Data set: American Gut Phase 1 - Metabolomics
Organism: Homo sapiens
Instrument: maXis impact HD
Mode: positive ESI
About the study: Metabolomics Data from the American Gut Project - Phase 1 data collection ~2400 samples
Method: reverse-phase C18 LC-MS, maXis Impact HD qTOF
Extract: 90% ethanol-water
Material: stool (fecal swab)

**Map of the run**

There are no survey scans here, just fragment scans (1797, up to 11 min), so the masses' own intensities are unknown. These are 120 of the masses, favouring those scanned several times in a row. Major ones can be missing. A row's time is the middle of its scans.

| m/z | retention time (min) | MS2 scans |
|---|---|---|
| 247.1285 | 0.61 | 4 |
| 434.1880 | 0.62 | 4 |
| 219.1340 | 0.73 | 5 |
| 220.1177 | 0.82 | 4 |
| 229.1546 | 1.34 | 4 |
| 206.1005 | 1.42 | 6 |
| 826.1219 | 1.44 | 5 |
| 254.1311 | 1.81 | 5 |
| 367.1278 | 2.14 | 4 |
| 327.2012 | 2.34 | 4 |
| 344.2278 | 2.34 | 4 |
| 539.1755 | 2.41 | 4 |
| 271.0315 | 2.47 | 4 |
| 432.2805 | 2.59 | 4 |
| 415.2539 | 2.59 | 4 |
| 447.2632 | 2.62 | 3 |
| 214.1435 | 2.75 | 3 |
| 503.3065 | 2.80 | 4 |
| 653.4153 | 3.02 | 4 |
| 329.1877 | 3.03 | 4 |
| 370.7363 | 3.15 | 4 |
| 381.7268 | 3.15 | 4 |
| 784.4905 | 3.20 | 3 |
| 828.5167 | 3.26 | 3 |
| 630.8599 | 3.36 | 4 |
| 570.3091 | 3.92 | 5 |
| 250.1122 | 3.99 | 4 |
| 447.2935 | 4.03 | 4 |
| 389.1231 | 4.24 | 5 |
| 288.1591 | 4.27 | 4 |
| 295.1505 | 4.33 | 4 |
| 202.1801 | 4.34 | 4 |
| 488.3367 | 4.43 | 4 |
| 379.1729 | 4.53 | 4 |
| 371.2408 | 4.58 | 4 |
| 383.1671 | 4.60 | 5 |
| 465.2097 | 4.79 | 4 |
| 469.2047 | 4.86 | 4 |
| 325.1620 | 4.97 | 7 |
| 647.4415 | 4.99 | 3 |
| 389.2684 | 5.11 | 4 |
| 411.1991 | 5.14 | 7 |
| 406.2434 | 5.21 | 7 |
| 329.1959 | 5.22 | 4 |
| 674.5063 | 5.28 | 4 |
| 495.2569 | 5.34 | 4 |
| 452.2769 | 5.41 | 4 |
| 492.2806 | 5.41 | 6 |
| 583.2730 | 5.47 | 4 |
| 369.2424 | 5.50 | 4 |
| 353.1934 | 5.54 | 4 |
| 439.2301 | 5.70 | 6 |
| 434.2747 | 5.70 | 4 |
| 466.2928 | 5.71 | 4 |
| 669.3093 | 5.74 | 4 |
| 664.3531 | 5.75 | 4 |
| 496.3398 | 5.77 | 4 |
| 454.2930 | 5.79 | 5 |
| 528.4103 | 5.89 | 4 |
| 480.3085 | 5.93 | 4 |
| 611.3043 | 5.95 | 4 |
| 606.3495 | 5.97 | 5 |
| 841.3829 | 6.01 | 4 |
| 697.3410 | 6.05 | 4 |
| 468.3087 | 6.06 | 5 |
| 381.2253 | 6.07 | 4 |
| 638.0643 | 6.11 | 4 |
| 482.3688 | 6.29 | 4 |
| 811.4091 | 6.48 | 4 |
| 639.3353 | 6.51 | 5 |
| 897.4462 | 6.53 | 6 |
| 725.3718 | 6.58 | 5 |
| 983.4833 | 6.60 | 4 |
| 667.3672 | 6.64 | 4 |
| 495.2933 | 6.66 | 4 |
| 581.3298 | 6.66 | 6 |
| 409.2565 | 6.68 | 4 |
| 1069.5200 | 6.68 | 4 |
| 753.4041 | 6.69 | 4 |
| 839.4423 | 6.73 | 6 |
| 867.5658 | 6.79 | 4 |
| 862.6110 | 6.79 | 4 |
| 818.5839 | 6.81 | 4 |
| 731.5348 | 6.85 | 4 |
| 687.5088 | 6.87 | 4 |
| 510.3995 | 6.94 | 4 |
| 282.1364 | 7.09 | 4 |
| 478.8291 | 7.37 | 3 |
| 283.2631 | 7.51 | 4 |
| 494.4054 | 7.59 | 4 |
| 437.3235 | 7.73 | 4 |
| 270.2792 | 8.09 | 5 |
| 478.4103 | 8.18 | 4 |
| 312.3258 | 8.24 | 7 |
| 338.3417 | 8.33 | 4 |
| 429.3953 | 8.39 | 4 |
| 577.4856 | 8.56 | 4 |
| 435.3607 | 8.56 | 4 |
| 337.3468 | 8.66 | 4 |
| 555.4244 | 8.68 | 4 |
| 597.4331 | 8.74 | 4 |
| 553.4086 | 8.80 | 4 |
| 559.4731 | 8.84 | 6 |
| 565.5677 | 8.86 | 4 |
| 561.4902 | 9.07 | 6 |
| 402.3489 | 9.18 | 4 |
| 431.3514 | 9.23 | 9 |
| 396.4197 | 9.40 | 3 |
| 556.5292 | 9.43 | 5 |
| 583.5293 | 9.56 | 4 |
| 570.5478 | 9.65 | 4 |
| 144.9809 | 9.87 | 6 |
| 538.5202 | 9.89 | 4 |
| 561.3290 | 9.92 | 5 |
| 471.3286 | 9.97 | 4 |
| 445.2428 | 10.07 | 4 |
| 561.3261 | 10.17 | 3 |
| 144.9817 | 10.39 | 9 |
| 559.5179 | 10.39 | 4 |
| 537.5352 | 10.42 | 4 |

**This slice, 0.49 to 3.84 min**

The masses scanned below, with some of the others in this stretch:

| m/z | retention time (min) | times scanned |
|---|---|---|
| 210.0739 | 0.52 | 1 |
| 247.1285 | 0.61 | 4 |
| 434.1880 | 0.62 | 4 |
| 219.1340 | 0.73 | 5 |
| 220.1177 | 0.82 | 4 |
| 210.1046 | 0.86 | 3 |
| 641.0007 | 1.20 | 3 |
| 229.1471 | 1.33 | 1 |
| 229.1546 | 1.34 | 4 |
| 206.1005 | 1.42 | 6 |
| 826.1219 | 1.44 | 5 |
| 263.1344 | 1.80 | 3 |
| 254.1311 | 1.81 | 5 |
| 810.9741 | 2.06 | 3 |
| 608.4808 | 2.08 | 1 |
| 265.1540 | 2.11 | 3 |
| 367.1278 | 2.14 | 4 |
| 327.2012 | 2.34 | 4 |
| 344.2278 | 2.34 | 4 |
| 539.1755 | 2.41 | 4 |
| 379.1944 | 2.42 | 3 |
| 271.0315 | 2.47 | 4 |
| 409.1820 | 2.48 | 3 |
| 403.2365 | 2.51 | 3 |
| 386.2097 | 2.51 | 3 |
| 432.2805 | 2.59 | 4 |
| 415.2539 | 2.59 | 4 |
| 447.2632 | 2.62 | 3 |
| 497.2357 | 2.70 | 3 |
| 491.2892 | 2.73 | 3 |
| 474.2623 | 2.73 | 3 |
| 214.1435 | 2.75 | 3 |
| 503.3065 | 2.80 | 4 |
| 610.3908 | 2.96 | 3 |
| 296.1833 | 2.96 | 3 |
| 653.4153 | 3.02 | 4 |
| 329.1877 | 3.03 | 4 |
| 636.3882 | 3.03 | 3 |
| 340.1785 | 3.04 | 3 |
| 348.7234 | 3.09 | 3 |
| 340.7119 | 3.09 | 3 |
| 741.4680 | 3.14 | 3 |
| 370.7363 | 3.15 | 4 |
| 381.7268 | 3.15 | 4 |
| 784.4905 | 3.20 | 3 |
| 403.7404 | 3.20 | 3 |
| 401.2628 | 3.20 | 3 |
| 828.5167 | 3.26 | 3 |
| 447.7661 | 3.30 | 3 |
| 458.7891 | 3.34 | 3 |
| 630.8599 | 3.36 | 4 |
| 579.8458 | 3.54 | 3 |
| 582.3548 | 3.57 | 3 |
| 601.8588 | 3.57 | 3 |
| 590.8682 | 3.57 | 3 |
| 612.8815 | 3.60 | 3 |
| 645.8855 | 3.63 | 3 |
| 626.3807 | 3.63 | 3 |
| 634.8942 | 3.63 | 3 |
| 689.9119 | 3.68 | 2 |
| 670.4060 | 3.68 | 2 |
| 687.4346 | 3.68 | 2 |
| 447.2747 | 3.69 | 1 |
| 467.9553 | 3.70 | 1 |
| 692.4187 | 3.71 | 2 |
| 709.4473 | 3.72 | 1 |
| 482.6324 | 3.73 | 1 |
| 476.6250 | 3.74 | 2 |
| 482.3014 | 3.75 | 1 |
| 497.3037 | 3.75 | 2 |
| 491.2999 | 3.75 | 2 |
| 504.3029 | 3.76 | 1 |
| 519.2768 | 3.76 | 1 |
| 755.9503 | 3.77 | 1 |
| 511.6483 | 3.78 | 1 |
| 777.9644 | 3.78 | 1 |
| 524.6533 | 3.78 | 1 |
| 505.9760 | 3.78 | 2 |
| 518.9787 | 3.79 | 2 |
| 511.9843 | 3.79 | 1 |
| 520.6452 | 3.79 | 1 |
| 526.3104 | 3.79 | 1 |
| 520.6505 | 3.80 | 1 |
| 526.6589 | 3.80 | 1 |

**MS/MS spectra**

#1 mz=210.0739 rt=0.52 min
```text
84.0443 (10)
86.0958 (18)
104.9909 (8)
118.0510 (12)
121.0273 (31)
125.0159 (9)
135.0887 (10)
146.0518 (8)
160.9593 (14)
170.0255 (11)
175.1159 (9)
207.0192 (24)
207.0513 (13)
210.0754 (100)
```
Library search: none. Formula: undetermined. Low-mass fragments fit 86.0958 C5H12N+, 84.0443 C4H6NO+. Possible markers: 86.0958 (leucine or isoleucine immonium), 84.0443 (glutamate or glutamine fragment).

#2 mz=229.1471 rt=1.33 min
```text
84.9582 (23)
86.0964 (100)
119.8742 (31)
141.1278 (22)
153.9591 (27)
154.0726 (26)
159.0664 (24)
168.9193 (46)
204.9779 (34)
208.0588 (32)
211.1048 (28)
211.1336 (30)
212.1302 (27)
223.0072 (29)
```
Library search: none. Formula: undetermined. Low-mass fragments fit 86.0964 C5H12N+. Possible markers: 86.0964 (leucine or isoleucine immonium).

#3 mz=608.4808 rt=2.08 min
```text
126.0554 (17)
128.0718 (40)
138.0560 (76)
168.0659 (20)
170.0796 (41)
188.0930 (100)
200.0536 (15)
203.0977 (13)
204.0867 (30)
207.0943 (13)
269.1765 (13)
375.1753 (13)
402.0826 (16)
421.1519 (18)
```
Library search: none. Formula: undetermined. Low-mass fragments fit 168.0659 C8H10NO3+, 126.0554 C6H8NO2+.

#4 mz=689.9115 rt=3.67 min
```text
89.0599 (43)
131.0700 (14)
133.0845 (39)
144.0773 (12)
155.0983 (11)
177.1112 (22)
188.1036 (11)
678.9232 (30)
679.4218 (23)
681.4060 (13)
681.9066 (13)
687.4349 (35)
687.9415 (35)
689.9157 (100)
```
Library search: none. Formula: undetermined. Low-mass fragments fit 89.0599 C4H9O2+. Possible markers: 89.0599 (polyethylene glycol unit).

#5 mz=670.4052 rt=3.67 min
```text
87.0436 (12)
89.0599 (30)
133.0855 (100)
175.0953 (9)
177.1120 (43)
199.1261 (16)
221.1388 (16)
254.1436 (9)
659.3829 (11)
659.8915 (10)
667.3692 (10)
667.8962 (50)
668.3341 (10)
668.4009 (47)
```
Best ion formula, uncertain: C31H60NO14+. This scan alone may not settle the call. (p = 0.71).
Fragment ions:
  87.0436 = C4H7O2+
  89.0599 = C4H9O2+
  133.0855 = C6H13O3+
  175.0953 = C8H15O4+
  177.1120 = C8H17O4+
  221.1388 = C10H21O5+

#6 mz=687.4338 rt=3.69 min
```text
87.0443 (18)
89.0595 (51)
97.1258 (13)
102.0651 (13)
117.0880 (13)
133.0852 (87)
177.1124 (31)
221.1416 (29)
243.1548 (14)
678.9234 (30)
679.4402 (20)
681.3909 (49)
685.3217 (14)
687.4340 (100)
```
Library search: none. Formula: undetermined. Low-mass fragments fit 102.0651 C3H8N3O+, 89.0595 C4H9O2+, 87.0443 C4H7O2+. Possible markers: 89.0595 (polyethylene glycol unit).

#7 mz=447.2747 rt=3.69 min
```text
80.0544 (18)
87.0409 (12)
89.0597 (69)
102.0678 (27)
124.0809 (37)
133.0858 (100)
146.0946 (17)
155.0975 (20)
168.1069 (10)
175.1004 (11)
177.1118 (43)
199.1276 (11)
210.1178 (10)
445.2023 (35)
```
Best ion formula, uncertain: C26H39O6+. This scan alone may not settle the call. (p = 0.76)

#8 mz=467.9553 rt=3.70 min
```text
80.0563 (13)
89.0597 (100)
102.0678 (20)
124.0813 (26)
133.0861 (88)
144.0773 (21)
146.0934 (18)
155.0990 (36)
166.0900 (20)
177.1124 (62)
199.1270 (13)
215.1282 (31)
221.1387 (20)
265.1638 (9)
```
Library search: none. Formula: undetermined. Low-mass fragments fit 133.0861 C6H13O3+, 89.0597 C4H9O2+. Possible markers: 133.0861 (polyethylene glycol unit), 89.0597 (polyethylene glycol unit).

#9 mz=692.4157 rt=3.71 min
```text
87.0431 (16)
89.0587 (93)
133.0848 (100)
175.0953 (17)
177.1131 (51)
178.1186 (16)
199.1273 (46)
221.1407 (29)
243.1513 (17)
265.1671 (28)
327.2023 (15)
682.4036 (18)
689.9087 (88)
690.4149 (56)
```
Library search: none. Formula: undetermined. Low-mass fragments fit 89.0587 C4H9O2+, 87.0431 C4H7O2+. Possible markers: 89.0587 (polyethylene glycol unit).

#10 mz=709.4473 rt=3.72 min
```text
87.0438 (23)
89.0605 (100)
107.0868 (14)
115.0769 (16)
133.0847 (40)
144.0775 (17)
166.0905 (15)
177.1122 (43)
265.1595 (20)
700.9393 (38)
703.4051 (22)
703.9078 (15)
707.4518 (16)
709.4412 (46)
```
Best ion formula, uncertain: C34H65N2O13+. Another ion of the same compound would help confirm this. (p = 0.78).
Fragment ions:
  87.0438 = C4H7O2+
  89.0605 = C4H9O2+
  133.0847 = C6H13O3+
  177.1122 = C8H17O4+
  265.1595 = C19H21O+
  709.4412 = C34H65N2O13+ (precursor)

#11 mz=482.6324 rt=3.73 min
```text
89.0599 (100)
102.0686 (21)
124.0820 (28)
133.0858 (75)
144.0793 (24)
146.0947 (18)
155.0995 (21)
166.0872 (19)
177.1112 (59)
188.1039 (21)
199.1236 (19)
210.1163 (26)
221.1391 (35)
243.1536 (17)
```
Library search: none. Formula: undetermined. Low-mass fragments fit 89.0599 C4H9O2+. Possible markers: 89.0599 (polyethylene glycol unit).

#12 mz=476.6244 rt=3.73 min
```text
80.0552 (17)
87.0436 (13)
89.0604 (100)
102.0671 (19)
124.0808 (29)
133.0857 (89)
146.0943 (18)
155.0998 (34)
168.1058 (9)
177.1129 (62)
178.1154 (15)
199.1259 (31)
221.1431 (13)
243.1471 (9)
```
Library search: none. Formula: undetermined. Low-mass fragments fit 89.0604 C4H9O2+, 87.0436 C4H7O2+. Possible markers: 89.0604 (polyethylene glycol unit).

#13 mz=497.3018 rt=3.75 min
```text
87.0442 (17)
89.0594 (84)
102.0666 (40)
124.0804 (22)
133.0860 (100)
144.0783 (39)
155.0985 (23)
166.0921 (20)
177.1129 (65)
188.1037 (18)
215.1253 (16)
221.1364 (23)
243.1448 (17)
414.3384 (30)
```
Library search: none. Formula: undetermined. Low-mass fragments fit 133.0860 C6H13O3+, 89.0594 C4H9O2+, 87.0442 C4H7O2+. Possible markers: 133.0860 (polyethylene glycol unit), 89.0594 (polyethylene glycol unit).

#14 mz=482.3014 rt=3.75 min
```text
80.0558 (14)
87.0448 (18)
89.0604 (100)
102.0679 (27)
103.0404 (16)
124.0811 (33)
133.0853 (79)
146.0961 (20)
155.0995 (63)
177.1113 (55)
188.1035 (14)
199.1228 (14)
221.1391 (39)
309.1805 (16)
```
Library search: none. Formula: undetermined. Low-mass fragments fit 146.0961 C10H12N+, 89.0604 C4H9O2+, 87.0448 C4H7O2+. Possible markers: 89.0604 (polyethylene glycol unit).

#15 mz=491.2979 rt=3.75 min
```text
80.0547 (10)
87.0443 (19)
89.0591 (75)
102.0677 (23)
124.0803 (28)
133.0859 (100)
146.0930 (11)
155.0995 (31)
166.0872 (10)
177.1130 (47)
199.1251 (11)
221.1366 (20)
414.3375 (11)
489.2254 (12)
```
Best ion formula, uncertain: C28H43O7+. Another ion of the same compound would help confirm this. (p = 0.60).
Fragment ions:
  87.0443 = C4H7O2+

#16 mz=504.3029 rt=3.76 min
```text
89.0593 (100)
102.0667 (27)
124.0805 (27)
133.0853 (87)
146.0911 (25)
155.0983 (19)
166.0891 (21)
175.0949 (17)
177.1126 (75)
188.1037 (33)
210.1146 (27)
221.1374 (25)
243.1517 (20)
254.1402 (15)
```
Best ion formula, uncertain: C21H46NO12+. This scan alone may not settle the call. (p = 0.78).
Fragment ions:
  89.0593 = C4H9O2+
  133.0853 = C6H13O3+
  177.1126 = C8H17O4+
  221.1374 = C10H21O5+

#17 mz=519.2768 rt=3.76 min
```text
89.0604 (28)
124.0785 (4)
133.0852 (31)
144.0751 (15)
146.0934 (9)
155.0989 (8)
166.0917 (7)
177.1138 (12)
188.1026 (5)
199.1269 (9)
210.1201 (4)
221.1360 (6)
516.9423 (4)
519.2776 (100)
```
Best ion formula, uncertain: C25H43O11+. This scan alone may not settle the call.

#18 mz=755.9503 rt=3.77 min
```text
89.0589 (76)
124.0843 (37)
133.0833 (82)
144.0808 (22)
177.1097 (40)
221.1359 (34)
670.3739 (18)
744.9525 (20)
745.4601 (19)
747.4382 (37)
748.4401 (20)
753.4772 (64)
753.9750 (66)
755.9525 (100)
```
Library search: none. Formula: undetermined. Low-mass fragments fit 144.0808 C10H10N+, 89.0589 C4H9O2+. Possible markers: 89.0589 (polyethylene glycol unit).

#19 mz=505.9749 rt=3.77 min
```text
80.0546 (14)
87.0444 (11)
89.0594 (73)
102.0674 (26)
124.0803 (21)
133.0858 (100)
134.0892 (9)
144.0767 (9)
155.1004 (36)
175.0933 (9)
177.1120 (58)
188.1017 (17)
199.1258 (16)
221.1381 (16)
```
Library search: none. Formula: undetermined. Low-mass fragments fit 89.0594 C4H9O2+, 87.0444 C4H7O2+. Possible markers: 89.0594 (polyethylene glycol unit).

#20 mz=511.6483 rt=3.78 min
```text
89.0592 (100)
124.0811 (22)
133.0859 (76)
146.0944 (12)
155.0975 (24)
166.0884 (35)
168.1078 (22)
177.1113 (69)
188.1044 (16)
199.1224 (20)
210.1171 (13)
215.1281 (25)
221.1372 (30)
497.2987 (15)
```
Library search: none. Formula: undetermined. Low-mass fragments fit 133.0859 C6H13O3+, 89.0592 C4H9O2+. Possible markers: 133.0859 (polyethylene glycol unit), 89.0592 (polyethylene glycol unit).

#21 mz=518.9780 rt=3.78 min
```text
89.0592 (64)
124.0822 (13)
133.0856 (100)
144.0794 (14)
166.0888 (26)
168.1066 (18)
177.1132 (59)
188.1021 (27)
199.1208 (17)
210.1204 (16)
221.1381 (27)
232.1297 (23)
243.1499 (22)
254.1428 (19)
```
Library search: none. Formula: undetermined. Low-mass fragments fit 89.0592 C4H9O2+. Possible markers: 89.0592 (polyethylene glycol unit).

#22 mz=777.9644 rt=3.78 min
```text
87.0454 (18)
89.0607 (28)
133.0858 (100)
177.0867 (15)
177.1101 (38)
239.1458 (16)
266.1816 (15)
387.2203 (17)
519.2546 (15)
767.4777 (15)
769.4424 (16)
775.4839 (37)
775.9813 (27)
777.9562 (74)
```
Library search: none. Formula: undetermined.

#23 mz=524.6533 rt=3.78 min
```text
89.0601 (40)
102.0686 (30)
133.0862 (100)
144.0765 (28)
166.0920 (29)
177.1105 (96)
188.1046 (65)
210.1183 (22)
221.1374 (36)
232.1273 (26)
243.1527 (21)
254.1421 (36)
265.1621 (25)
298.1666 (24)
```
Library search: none. Formula: undetermined. Low-mass fragments fit 133.0862 C6H13O3+, 89.0601 C4H9O2+. Possible markers: 133.0862 (polyethylene glycol unit), 89.0601 (polyethylene glycol unit).

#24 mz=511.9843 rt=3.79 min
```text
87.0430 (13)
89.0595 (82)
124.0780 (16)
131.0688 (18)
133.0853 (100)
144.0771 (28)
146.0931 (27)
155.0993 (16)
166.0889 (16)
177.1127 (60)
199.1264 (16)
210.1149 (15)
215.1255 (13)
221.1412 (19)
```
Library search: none. Formula: undetermined. Low-mass fragments fit 89.0595 C4H9O2+, 87.0430 C4H7O2+. Possible markers: 89.0595 (polyethylene glycol unit).

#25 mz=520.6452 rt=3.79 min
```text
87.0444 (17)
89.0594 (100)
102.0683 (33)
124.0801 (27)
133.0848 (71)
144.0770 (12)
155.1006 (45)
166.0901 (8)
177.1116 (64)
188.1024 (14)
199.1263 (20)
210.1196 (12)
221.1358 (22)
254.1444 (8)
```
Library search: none. Formula: undetermined. Low-mass fragments fit 89.0594 C4H9O2+, 87.0444 C4H7O2+. Possible markers: 89.0594 (polyethylene glycol unit).

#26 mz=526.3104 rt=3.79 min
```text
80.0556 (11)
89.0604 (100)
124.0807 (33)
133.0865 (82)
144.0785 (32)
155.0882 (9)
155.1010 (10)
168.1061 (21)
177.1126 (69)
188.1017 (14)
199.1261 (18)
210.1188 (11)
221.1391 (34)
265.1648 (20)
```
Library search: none. Formula: undetermined. Low-mass fragments fit 133.0865 C6H13O3+, 89.0604 C4H9O2+. Possible markers: 133.0865 (polyethylene glycol unit), 89.0604 (polyethylene glycol unit).

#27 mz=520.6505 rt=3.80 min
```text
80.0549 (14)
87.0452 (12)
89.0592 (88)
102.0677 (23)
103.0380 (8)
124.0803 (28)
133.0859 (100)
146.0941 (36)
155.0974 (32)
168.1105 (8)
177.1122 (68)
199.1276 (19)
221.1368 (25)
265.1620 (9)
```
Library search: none. Formula: undetermined. Low-mass fragments fit 133.0859 C6H13O3+, 103.0380 C4H7O3+, 89.0592 C4H9O2+. Possible markers: 133.0859 (polyethylene glycol unit), 89.0592 (polyethylene glycol unit).

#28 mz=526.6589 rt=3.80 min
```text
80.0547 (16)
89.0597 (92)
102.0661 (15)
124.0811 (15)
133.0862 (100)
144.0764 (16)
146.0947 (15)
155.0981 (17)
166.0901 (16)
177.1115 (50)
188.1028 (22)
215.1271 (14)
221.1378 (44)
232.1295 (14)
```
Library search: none. Formula: undetermined. Low-mass fragments fit 133.0862 C6H13O3+, 89.0597 C4H9O2+. Possible markers: 133.0862 (polyethylene glycol unit), 89.0597 (polyethylene glycol unit).

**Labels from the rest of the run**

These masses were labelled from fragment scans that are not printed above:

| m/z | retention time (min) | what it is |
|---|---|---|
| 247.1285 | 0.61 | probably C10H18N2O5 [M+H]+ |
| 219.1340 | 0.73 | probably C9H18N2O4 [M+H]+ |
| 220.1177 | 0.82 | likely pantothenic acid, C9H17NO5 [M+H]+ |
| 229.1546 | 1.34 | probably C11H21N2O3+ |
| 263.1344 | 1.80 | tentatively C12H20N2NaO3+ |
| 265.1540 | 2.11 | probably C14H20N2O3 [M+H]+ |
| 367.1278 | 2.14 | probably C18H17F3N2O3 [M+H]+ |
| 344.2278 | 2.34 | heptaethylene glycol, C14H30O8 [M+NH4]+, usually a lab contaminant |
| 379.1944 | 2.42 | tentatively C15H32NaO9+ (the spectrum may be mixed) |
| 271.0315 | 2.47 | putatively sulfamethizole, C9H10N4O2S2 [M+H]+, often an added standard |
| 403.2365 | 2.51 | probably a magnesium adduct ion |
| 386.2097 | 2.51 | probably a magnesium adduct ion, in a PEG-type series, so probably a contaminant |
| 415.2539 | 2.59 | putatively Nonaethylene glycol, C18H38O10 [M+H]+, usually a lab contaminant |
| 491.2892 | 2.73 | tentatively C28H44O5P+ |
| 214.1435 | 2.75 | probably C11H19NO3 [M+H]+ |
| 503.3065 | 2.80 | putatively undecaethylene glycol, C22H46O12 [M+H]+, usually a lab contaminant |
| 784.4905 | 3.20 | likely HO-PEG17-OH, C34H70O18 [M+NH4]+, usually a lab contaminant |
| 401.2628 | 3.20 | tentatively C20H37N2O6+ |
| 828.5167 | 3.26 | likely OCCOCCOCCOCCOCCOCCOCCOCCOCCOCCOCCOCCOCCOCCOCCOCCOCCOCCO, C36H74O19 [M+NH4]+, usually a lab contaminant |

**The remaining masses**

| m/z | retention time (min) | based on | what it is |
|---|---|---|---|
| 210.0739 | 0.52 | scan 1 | unknown |
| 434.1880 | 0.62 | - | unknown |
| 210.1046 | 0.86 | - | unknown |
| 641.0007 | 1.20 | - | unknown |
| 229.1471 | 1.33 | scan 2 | unknown |
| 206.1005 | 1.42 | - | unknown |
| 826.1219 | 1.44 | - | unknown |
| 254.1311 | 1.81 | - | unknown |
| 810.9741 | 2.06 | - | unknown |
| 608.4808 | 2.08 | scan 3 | unknown |
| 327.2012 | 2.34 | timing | probably [M+H]+ of the molecule that gives 344.2278 (heptaethylene glycol), usually a lab contaminant |
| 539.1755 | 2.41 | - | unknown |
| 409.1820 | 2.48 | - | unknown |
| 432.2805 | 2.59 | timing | probably [M+NH4]+ of the molecule that gives 415.2539 (putatively Nonaethylene glycol), usually a lab contaminant |
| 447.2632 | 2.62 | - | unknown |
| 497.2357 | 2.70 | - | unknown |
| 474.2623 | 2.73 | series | probably a PEG-type polymer or detergent, in a series with steps of C2H4O |
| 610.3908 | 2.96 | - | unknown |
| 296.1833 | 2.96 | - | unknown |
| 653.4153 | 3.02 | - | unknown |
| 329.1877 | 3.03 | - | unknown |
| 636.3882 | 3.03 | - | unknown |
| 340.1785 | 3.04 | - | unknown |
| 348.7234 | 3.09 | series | probably a PEG-type polymer or detergent, in a series with steps of C2H4O |
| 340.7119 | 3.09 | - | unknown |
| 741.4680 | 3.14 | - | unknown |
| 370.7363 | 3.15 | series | probably a PEG-type polymer or detergent, in a series with steps of C2H4O |
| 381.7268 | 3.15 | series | probably a PEG-type polymer or detergent, in a series with steps of C2H4O |
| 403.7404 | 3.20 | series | probably a PEG-type polymer or detergent, in a series with steps of C2H4O |
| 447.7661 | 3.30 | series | probably a PEG-type polymer or detergent, in a series with steps of C2H4O |
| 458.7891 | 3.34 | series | probably a PEG-type polymer or detergent, in a series with steps of C2H4O |
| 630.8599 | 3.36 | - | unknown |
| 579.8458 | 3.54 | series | probably a PEG-type polymer or detergent, in a series with steps of C2H4O |
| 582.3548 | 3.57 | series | probably a PEG-type polymer or detergent, in a series with steps of C2H4O |
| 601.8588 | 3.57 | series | probably a PEG-type polymer or detergent, in a series with steps of C2H4O |
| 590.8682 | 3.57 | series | probably a PEG-type polymer or detergent, in a series with steps of C2H4O |
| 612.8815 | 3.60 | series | probably a PEG-type polymer or detergent, in a series with steps of C2H4O |
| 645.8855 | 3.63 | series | probably a PEG-type polymer or detergent, in a series with steps of C2H4O |
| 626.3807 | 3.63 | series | probably a PEG-type polymer or detergent, in a series with steps of C2H4O |
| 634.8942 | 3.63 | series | probably a PEG-type polymer or detergent, in a series with steps of C2H4O |
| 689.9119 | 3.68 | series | probably a PEG-type polymer or detergent, in a series with steps of C2H4O |
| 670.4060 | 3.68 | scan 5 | tentatively C31H60NO14+, in a PEG-type series, so probably a contaminant |
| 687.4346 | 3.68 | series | probably a PEG-type polymer or detergent, in a series with steps of C2H4O |
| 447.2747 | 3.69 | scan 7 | tentatively C26H39O6+ |
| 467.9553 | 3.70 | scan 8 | unknown |
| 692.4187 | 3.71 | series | probably a PEG-type polymer or detergent, in a series with steps of C2H4O |
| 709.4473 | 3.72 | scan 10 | tentatively C34H65N2O13+ |
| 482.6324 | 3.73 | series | probably a PEG-type polymer or detergent, in a series with steps of C2H4O |
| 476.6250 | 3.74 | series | probably a PEG-type polymer or detergent, in a series with steps of C2H4O |
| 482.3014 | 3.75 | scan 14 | unknown |
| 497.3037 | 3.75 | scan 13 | unknown |
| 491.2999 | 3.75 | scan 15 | tentatively C28H43O7+, in a PEG-type series, so probably a contaminant |
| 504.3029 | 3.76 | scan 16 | tentatively C21H46NO12+ |
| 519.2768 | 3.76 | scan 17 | tentatively C25H43O11+ |
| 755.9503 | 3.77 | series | probably a PEG-type polymer or detergent, in a series with steps of C2H4O |
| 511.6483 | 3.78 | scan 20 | unknown |
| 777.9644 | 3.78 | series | probably a PEG-type polymer or detergent, in a series with steps of C2H4O |
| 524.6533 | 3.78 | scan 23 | unknown |
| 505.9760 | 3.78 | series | probably a PEG-type polymer or detergent, in a series with steps of C2H4O |
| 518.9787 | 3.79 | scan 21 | unknown |
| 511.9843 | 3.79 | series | probably a PEG-type polymer or detergent, in a series with steps of C2H4O |
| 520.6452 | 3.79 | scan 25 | unknown |
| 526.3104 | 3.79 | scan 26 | unknown |
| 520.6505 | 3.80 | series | probably a PEG-type polymer or detergent, in a series with steps of C2H4O |
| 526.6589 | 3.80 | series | probably a PEG-type polymer or detergent, in a series with steps of C2H4O |

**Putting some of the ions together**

- At 2.34 min, 2 masses probably come from one molecule, heptaethylene glycol (C14H30O8), usually a lab contaminant: 344.2278 [M+NH4]+ and 327.2012 [M+H]+.
- At 2.59 min, 2 masses probably come from one molecule, putatively Nonaethylene glycol (C18H38O10), usually a lab contaminant: 415.2539 [M+H]+ and 432.2805 [M+NH4]+.